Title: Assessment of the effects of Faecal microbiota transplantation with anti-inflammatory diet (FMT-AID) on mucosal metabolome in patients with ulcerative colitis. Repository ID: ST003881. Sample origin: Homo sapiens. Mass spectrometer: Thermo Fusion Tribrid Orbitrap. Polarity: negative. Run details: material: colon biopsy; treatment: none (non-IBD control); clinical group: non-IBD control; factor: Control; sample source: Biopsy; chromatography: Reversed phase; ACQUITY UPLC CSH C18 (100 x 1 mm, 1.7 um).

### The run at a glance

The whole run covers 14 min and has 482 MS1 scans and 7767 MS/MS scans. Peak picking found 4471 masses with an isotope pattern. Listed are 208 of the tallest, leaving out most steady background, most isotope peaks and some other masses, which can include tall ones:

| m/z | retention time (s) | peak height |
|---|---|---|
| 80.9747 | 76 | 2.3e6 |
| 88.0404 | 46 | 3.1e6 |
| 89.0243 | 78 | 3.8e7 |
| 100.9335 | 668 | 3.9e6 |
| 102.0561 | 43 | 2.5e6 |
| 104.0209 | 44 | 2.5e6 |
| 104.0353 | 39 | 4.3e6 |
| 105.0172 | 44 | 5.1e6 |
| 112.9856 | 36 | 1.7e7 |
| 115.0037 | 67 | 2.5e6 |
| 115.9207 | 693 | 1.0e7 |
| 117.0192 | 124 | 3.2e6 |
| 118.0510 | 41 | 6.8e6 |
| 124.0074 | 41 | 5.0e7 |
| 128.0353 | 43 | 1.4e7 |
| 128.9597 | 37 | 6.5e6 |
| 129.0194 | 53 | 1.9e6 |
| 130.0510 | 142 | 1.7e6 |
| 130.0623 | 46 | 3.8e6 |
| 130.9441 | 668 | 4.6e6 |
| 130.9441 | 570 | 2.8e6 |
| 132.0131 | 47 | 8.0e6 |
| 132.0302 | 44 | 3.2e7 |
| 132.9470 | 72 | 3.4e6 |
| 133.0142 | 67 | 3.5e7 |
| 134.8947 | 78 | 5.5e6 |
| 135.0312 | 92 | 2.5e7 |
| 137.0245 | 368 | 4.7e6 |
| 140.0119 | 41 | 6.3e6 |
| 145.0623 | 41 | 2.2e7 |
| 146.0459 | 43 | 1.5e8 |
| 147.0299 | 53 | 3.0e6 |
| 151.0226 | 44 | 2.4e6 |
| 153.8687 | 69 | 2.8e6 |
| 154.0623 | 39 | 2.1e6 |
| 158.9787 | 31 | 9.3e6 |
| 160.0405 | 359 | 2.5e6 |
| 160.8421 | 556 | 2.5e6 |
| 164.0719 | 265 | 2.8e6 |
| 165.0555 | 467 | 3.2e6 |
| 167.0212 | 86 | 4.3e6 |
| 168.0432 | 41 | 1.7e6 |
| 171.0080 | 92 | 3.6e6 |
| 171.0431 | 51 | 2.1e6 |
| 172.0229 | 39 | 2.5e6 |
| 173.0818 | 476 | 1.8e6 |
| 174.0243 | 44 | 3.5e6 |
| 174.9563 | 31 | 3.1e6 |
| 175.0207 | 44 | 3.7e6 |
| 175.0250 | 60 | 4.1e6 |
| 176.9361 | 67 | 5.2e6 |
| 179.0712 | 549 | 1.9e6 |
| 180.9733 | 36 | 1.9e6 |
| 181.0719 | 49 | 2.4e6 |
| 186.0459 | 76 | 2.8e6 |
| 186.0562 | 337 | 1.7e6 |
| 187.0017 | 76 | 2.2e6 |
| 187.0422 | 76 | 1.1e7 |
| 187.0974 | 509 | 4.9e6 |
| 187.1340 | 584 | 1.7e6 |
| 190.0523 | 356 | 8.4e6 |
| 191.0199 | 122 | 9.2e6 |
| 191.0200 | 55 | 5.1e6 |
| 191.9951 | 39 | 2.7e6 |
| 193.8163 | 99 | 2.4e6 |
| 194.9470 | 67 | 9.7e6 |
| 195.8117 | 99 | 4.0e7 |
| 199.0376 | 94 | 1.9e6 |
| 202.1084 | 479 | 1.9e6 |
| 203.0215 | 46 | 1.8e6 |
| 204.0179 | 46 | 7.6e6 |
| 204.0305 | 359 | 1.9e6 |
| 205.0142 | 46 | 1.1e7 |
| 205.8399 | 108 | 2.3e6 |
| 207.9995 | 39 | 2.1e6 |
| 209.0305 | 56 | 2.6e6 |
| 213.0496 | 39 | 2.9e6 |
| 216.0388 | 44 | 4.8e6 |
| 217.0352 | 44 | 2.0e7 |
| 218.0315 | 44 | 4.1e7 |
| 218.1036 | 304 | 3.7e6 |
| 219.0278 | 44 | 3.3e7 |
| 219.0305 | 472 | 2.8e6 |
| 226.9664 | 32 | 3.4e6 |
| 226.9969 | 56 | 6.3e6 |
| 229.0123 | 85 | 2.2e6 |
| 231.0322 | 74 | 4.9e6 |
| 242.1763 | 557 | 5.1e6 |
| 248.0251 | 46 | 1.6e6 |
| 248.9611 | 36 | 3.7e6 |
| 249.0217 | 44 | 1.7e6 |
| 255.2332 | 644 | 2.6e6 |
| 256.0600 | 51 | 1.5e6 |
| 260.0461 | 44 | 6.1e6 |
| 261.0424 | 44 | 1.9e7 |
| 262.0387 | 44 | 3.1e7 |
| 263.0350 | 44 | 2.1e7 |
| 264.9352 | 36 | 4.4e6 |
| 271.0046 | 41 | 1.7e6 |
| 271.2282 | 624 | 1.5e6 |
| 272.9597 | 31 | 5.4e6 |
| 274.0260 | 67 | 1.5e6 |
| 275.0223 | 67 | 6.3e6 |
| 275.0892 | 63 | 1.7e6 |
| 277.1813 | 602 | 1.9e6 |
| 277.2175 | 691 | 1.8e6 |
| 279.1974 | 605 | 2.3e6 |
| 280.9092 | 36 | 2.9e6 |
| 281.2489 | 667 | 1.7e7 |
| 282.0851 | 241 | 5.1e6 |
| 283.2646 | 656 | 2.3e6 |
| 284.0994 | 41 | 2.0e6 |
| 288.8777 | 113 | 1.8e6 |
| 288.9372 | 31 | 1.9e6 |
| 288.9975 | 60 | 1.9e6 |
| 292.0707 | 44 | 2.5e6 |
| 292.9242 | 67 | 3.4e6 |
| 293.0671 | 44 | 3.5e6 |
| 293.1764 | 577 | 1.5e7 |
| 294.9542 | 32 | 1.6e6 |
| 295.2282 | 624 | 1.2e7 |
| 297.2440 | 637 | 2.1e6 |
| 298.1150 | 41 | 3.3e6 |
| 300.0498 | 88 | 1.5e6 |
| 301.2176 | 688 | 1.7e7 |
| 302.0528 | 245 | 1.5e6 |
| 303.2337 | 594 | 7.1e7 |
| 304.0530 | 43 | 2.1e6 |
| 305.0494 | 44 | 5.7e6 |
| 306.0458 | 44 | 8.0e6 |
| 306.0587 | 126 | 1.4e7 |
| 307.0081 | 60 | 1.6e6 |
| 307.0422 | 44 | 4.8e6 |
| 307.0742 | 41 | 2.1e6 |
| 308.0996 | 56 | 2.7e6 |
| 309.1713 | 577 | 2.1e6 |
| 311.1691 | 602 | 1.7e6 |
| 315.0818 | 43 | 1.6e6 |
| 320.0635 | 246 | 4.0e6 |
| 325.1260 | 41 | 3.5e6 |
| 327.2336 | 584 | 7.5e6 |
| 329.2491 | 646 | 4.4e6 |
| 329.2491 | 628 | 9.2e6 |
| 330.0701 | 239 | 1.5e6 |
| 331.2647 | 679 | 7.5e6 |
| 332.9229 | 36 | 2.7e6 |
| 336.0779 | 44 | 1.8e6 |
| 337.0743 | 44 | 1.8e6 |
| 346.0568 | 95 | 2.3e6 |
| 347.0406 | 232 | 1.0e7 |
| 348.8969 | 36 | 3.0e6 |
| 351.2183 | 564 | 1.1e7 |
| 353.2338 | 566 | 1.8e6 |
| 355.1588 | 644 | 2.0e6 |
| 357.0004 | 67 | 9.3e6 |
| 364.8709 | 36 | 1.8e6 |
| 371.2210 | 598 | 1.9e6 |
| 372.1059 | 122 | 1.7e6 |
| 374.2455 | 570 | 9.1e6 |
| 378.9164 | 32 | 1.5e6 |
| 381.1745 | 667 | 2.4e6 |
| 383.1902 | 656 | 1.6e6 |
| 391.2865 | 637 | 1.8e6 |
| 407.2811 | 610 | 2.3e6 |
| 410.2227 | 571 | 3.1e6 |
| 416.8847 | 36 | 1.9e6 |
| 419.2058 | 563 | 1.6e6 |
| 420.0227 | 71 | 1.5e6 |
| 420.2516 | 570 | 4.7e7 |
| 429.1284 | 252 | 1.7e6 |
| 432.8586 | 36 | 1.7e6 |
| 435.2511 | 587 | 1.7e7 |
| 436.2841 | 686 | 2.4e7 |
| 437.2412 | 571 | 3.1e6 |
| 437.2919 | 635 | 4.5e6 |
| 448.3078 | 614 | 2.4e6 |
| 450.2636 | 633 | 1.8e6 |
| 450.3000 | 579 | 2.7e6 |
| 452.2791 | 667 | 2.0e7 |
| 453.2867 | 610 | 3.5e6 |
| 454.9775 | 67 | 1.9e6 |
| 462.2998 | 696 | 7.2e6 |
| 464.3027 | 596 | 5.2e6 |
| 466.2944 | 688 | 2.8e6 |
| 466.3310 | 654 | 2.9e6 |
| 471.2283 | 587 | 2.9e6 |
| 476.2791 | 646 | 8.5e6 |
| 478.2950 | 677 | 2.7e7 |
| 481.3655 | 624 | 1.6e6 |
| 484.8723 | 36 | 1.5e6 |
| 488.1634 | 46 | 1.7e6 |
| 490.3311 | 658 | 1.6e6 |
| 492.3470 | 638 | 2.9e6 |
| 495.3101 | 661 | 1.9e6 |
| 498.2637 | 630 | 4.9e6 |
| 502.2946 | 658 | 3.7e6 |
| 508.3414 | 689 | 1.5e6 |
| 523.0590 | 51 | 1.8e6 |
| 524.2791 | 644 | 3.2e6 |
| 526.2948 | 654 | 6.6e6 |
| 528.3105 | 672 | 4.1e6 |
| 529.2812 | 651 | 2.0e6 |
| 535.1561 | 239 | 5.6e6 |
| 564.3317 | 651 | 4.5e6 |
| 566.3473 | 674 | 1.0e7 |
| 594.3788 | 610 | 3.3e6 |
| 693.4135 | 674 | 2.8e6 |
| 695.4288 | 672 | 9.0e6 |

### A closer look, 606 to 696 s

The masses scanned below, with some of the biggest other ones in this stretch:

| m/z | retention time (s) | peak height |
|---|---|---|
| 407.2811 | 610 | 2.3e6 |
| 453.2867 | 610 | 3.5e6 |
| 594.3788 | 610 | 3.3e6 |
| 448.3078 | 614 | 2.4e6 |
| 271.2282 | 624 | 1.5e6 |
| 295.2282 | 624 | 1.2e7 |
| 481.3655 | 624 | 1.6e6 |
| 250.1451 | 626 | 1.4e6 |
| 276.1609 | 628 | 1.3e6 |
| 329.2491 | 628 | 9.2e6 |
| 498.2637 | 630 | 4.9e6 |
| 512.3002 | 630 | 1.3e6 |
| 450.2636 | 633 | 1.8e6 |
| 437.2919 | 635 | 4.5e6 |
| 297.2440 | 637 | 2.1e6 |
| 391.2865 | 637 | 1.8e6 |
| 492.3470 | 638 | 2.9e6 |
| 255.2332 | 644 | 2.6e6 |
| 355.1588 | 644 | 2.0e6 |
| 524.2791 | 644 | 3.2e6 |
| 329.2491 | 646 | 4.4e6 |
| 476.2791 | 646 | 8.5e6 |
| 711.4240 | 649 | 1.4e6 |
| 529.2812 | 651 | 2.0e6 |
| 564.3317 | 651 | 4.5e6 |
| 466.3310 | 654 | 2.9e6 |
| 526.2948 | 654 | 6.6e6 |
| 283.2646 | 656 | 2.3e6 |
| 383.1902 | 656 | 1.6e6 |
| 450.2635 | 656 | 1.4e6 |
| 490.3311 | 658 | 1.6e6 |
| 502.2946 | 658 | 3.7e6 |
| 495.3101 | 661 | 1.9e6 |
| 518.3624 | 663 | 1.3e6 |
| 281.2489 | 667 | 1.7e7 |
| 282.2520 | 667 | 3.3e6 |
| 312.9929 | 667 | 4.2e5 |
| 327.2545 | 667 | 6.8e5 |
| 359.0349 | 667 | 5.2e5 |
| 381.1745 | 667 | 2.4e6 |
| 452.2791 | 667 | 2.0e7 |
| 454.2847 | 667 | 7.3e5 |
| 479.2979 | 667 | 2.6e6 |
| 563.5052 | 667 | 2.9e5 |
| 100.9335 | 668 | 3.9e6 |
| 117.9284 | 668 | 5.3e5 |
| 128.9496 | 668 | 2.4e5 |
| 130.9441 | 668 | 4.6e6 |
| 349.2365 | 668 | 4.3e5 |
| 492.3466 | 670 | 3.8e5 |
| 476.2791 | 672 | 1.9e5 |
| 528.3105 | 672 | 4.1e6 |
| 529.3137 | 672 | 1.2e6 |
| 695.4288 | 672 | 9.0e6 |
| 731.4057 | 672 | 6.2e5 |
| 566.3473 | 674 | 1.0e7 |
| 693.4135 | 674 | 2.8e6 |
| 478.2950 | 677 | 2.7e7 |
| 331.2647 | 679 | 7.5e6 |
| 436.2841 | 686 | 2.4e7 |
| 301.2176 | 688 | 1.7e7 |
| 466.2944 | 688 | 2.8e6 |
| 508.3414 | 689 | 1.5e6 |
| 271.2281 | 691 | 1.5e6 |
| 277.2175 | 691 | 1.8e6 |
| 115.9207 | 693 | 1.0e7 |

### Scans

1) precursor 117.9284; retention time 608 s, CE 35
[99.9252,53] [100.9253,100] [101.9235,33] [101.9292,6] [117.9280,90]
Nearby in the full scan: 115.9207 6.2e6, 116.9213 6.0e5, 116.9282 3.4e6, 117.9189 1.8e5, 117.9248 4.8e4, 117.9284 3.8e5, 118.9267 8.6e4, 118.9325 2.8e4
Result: Reads as inorganic or metal-containing ion. A better scan would help confirm this. Estimated probability 0.78.

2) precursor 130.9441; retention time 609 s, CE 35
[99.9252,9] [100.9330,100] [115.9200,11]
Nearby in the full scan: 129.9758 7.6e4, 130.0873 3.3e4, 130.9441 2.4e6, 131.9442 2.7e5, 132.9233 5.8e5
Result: Reads as inorganic or metal-containing ion. Estimated probability 0.80.

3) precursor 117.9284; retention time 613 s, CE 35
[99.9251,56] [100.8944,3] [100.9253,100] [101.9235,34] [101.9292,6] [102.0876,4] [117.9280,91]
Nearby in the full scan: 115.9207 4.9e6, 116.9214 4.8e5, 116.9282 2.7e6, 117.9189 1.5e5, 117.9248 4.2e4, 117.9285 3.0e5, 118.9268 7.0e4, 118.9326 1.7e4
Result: Reads as inorganic or metal-containing ion. A better scan would help confirm this. Estimated probability 0.78.

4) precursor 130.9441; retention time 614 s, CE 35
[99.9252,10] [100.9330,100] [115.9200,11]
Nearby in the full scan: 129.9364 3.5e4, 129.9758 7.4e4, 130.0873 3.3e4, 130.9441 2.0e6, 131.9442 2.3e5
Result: Reads as inorganic or metal-containing ion. Estimated probability 0.80.

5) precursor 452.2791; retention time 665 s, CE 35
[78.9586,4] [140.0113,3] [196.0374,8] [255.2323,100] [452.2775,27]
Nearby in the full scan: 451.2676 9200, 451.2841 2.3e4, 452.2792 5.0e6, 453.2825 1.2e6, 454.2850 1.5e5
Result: lysophosphatidylethanolamine; LPE 16:0; C21H44NO7P; [M-H]-. Branching and the place of the chain on the backbone are not determined.
Peaks:
452.2775: C21H43NO7P- (precursor)
255.2323: C16H31O2-
196.0374: C5H11NO5P-

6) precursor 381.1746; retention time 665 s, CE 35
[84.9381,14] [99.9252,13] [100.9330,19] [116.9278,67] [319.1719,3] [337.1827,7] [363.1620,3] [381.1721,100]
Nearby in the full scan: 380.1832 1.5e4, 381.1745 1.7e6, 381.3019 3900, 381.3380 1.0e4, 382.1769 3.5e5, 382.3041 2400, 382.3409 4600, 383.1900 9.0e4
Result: Probably not a sample metabolite as such: chromium adduct ion, CrC18H33O5-. Estimated probability 0.50.

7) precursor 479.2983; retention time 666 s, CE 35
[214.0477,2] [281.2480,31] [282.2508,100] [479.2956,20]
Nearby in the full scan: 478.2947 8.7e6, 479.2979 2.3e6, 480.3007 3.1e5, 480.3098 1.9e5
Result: The ion is C23H45NO7P-. What was isolated is the M+1 isotope of that ion.

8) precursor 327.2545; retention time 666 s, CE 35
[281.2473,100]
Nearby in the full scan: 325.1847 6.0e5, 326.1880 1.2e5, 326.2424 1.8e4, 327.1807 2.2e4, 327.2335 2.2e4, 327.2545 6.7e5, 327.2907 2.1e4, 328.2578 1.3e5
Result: The ion is C19H35O4-. Estimated probability 0.99. Likely class: Fatty Acyls.
Peaks:
281.2473: C18H33O2- (loss of CH2O2)

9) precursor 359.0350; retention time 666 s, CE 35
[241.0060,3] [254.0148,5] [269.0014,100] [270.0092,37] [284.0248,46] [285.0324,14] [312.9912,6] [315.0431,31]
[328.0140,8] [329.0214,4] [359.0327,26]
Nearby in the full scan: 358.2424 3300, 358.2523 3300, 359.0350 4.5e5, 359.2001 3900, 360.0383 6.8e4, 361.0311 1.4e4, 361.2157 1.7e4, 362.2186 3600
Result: C16H11N2O6S- fits the precursor's mass; [M-H]- of C16H12N2O6S. Structure not assigned.
Peaks:
359.0327: C16H11N2O6S- (precursor)
329.0214: C15H9N2O5S- (loss of CH2O)
315.0431: C15H11N2O4S- (loss of CO2)
285.0324: C14H9N2O3S- (loss of C2H2O3)
284.0248: C14H8N2O3S-•

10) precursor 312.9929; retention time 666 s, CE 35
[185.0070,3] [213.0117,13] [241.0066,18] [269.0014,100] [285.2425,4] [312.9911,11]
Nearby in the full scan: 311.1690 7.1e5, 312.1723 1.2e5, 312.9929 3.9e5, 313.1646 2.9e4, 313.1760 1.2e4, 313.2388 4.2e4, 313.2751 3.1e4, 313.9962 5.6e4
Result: Ion C14H5N2O5S-, likely [M-H]- of C14H6N2O5S; structure open. Estimated probability 0.72.

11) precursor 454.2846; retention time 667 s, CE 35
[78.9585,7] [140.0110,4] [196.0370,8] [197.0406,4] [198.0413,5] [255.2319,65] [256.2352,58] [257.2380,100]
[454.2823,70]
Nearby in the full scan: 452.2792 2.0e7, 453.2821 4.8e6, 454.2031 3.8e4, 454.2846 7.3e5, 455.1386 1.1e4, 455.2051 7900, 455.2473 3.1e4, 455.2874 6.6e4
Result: Tentatively the lipid LPE 16:0 (C21H44NO7P, [M-H]-). What was isolated is the M+2 isotope of that ion. Estimated probability 0.68.

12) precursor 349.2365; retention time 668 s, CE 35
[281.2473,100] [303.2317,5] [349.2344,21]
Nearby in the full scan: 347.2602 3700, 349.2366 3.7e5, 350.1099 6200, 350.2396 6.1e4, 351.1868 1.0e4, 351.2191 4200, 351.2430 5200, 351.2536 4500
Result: Elutes with scan 8, and the two masses fit one molecule, C18H34O2, as [M+HCOO]- there and [M-H+HCOONa]- here. The ion is then C19H34NaO4-.
Peaks:
349.2344: C19H34NaO4- (precursor)
281.2473: C18H33O2- (loss of CHNaO2)

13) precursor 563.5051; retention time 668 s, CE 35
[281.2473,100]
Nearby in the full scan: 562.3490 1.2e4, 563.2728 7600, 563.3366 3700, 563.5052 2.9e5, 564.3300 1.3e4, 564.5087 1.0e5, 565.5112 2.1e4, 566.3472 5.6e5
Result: Elutes with scan 8, and together they fit one molecule, C18H34O2, as [M+HCOO]- there and [2M-H]- here. That would make the ion C36H67O4-.
Peaks:
281.2473: C18H33O2-

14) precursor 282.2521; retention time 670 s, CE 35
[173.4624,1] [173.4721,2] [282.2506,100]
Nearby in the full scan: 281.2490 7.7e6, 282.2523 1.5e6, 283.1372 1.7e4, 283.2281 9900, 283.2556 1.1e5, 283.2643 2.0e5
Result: Ion formula probably C18H33O2-. What was isolated is the M+1 isotope of that ion.

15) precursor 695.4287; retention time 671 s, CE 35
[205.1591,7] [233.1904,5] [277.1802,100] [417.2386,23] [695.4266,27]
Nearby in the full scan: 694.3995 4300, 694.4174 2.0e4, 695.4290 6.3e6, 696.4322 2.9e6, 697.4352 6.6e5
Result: The ion is C40H59N2O8-. Estimated probability 1.00. Likely class: Carboxylic acids and derivatives.
Peaks:
695.4266: C40H59N2O8- (precursor)
417.2386: C23H33N2O5-
277.1802: C17H25O3-
233.1904: C16H25O-
205.1591: C14H21O-

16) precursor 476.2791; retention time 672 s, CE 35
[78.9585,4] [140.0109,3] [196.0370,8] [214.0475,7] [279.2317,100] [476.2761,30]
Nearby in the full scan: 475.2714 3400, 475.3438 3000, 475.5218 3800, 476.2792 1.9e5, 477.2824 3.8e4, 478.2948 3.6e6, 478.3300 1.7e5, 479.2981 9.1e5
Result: Level 3: LPE 18:2 | C23H44NO7P | [M-H]-. The chain is known only by its carbons and double bonds.
Peaks:
476.2761: C23H43NO7P- (precursor)
279.2317: C18H31O2-
214.0475: C5H13NO6P-
196.0370: C5H11NO5P-

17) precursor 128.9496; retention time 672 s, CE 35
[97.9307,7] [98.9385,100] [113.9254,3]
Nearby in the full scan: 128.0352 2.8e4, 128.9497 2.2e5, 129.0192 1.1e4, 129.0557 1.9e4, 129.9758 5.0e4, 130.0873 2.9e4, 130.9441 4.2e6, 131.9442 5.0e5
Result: Reads as inorganic or metal-containing ion. Estimated probability 0.80.

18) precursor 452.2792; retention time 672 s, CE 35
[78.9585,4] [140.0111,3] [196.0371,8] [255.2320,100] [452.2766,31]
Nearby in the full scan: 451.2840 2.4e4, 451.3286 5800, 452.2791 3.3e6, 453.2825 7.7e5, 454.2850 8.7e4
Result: Level 3: LPE 16:0 | C21H44NO7P | [M-H]-.
Peaks:
452.2766: C21H43NO7P- (precursor)
255.2320: C16H31O2-
196.0371: C5H11NO5P-

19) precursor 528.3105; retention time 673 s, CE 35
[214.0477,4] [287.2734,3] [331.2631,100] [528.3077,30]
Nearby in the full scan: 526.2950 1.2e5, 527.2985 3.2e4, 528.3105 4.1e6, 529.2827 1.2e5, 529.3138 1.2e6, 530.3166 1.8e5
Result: Level 3: LPE 22:4 | C27H48NO7P | [M-H]-.
Peaks:
528.3077: C27H47NO7P- (precursor)
331.2631: C22H35O2-
214.0477: C5H13NO6P-

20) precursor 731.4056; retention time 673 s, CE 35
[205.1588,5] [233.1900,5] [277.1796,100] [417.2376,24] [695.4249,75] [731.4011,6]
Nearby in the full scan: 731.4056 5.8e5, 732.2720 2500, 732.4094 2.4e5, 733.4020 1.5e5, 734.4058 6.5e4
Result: [M+Cl]- of C40H60N2O8; probably Antioxidant 697, CC(C)(C)c1cc(CCC(=O)OCCNC(=O)C(=O)NCCOC(=O)CCc2cc(C(C)(C)C)c(O)c(C(C)(C)C)c2)cc(C(C)(C)C)c1O or a near isomer. Estimated probability 0.85. Likely class: Carboxylic acids and derivatives.
Peaks:
731.4011: C40H60ClN2O8- (precursor)
695.4249: C40H59N2O8- (loss of HCl)
277.1796: C17H25O3-
233.1900: C16H25O-
205.1588: C14H21O-
Structure candidates for C40H60N2O8 [M+Cl]-, most likely first:
Antioxidant 697, CC(C)(C)c1cc(CCC(=O)OCCNC(=O)C(=O)NCCOC(=O)CCc2cc(C(C)(C)C)c(O)c(C(C)(C)C)c2)cc(C(C)(C)C)c1O, p=0.50
CC(C)(C)c1cc(CCC(=O)OCCN(CCOC(=O)CCc2cc(C(C)(C)C)c(O)c(C(C)(C)C)c2)C(=O)C(N)=O)cc(C(C)(C)C)c1O, p=0.05
CC(C)(C)c1cc(CCC(=O)OCCNC(=O)NC(=O)CCOC(=O)CCc2cc(C(C)(C)C)c(O)c(C(C)(C)C)c2)cc(C(C)(C)C)c1O, p=0.04
CC(NC(=O)C(=O)NC(C)OC(=O)CCc1cc(C(C)(C)C)c(O)c(C(C)(C)C)c1)OC(=O)CCc1cc(C(C)(C)C)c(O)c(C(C)(C)C)c1, p=0.04
CC(C)(C)c1cc(O)cc(C(C)(C)C)c1CCC(=O)OCCNC(=O)C(=O)NCCOC(=O)CCc1c(C(C)(C)C)cc(O)cc1C(C)(C)C, p=0.03
other, p=0.34

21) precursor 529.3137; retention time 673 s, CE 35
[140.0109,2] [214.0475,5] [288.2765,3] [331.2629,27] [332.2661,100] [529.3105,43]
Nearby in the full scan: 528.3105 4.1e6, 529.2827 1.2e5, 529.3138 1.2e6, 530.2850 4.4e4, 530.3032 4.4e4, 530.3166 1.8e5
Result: Ion formula probably C27H47NO7P-. What was isolated is the M+1 isotope of that ion.

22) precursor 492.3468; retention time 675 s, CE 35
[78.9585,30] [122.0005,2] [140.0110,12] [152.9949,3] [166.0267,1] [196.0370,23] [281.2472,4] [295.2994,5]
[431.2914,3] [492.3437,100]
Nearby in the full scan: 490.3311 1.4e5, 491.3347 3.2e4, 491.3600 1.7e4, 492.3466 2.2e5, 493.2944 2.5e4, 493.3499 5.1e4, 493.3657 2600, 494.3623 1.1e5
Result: The ion is C25H51NO6P-. Estimated probability 1.00. Likely class: Glycerophospholipids.
Peaks:
492.3437: C25H51NO6P- (precursor)
431.2914: C23H44O5P- (loss of C2H7NO)
295.2994: C20H39O-
281.2472: C18H33O2-
196.0370: C5H11NO5P-
152.9949: C3H6O5P-
140.0110: C2H7NO4P-
122.0005: C2H5NO3P-
78.9585: O3P-

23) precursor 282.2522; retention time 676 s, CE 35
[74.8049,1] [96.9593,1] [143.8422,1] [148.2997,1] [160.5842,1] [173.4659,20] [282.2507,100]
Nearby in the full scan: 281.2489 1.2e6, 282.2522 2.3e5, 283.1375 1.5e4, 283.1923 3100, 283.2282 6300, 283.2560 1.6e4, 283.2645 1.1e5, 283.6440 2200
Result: Ion formula probably C18H33O2-. What was isolated is the M+1 isotope of that ion.

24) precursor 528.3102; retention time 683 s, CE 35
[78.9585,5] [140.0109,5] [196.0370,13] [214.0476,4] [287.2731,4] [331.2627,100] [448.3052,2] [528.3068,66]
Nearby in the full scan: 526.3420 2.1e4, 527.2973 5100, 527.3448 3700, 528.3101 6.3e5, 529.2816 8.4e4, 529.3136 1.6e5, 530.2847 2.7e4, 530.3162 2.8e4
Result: lysophosphatidylethanolamine; LPE 22:4; C27H48NO7P; [M-H]-. The chain is known only by its carbons and double bonds.
Peaks:
528.3068: C27H47NO7P- (precursor)
331.2627: C22H35O2-
287.2731: C21H35-
214.0476: C5H13NO6P-
196.0370: C5H11NO5P-
140.0109: C2H7NO4P-
78.9585: O3P-

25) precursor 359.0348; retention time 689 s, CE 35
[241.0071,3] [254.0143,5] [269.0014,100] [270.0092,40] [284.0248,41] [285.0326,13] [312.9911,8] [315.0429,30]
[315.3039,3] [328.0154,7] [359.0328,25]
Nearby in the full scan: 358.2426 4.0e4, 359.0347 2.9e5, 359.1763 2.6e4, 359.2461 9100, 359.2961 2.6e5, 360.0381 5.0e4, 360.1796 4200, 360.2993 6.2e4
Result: Tentative formulas, best first: C16H11N2O6S-, score 0.83. The first would be C16H12N2O6S as [M-H]-. Assuming C16H11N2O6S-: assigned product ions: 315.0429 C15H11N2O4S-, 285.0326 C14H9N2O3S-. The spectrum may be mixed.

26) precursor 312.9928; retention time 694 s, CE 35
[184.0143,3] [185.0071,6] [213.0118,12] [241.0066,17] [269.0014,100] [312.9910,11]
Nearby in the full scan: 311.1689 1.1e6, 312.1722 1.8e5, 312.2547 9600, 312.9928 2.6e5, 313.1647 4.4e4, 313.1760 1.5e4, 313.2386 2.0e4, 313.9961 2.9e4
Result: Ion C14H5N2O5S-, likely [M-H]- of C14H6N2O5S; structure open. Estimated probability 0.71.

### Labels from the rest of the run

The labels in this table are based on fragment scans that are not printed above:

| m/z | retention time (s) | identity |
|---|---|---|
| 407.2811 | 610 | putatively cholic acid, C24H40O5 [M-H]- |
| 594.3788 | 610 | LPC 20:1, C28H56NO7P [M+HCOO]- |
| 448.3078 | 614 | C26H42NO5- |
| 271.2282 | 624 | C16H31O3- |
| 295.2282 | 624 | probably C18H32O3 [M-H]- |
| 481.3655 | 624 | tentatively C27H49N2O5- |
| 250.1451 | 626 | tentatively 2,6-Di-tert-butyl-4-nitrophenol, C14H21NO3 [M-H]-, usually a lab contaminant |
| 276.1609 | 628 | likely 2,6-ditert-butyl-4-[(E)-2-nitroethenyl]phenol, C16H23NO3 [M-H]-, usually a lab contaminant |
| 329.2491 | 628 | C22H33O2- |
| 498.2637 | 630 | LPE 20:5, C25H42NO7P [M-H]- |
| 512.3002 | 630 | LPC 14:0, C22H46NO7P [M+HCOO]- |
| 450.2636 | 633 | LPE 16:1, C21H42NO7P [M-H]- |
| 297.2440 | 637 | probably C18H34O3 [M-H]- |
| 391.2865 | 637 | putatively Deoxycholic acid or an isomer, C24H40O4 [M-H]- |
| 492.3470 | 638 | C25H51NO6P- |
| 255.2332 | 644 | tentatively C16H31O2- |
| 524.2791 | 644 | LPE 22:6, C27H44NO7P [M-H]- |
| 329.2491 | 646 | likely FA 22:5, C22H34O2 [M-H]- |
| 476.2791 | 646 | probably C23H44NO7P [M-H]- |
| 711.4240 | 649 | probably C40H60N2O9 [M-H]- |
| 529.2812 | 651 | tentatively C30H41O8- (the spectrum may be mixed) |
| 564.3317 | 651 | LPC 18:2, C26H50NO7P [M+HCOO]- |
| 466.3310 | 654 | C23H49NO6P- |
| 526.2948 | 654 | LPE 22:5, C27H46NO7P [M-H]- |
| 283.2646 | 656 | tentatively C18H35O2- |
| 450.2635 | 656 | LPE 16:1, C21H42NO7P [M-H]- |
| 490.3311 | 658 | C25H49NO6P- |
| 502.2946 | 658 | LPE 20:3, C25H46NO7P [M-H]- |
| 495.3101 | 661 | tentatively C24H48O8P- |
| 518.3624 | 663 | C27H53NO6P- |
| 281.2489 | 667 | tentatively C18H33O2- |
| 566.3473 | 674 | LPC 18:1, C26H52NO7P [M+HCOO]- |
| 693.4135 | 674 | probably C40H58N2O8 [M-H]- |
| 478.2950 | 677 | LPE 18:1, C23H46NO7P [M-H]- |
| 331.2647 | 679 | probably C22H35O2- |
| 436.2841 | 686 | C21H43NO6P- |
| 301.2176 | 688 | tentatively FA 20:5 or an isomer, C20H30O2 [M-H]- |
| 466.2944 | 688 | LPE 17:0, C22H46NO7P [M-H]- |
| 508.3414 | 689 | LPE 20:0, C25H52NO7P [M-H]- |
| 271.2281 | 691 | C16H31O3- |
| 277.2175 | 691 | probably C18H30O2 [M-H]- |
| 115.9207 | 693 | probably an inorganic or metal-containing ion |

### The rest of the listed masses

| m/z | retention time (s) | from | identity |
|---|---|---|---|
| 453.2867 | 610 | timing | probably [M+HCOO]- of the molecule that gives 407.2811 (putatively cholic acid) |
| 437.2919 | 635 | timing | probably [M+HCOO]- of the molecule that gives 391.2865 (putatively Deoxycholic acid or an isomer) |
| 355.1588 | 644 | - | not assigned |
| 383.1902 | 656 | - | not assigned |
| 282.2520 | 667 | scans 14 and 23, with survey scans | probably an isotope peak of 281.2489 |
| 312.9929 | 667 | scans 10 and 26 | probably C14H6N2O5S [M-H]- |
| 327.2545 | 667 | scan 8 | C19H35O4-, which with 349.2365 and 563.5052 fits [M+HCOO]- of C18H34O2 |
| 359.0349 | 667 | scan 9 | probably C16H12N2O6S [M-H]- |
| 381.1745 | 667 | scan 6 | probably a chromium adduct ion |
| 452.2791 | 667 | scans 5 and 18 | LPE 16:0, C21H44NO7P [M-H]- |
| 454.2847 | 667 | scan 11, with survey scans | probably an isotope peak of 452.2791 |
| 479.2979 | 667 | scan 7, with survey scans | probably an isotope peak of 478.2947 |
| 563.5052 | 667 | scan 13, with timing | probably [2M-H]- of the molecule that gives 327.2545 (C18H34O2) |
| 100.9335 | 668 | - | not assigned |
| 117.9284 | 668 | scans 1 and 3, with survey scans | probably an isotope peak of 115.9207 |
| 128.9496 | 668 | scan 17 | probably an inorganic or metal-containing ion |
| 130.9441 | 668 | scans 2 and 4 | probably an inorganic or metal-containing ion |
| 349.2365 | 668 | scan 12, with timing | probably [M-H+HCOONa]- of the molecule that gives 327.2545 (C18H34O2) |
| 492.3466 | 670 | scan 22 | C25H51NO6P- |
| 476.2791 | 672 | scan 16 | LPE 18:2, C23H44NO7P [M-H]- |
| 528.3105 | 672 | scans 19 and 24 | LPE 22:4, C27H48NO7P [M-H]- |
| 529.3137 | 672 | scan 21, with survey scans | probably an isotope peak of 528.3105 |
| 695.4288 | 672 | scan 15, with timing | probably [M-H]- of the molecule that gives 731.4057 (likely Antioxidant 697 or an isomer), usually a lab contaminant |
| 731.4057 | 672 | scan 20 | likely Antioxidant 697 or an isomer, C40H60N2O8 [M+Cl]-, usually a lab contaminant |

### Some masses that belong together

- At 610 s, 2 masses probably come from one molecule, putatively cholic acid (C24H40O5): 407.2811 [M-H]- and 453.2867 [M+HCOO]-.
- At 637 s, 2 masses probably come from one molecule, putatively Deoxycholic acid or an isomer (C24H40O4): 391.2865 [M-H]- and 437.2919 [M+HCOO]-.
- At 667 s, 3 masses probably come from one molecule, C18H34O2: 327.2545 [M+HCOO]-, 349.2365 [M-H+HCOONa]- and 563.5052 [2M-H]-.
- At 672 s, 2 masses probably come from one molecule, likely Antioxidant 697 or an isomer (C40H60N2O8), usually a lab contaminant: 731.4057 [M+Cl]- and 695.4288 [M-H]-.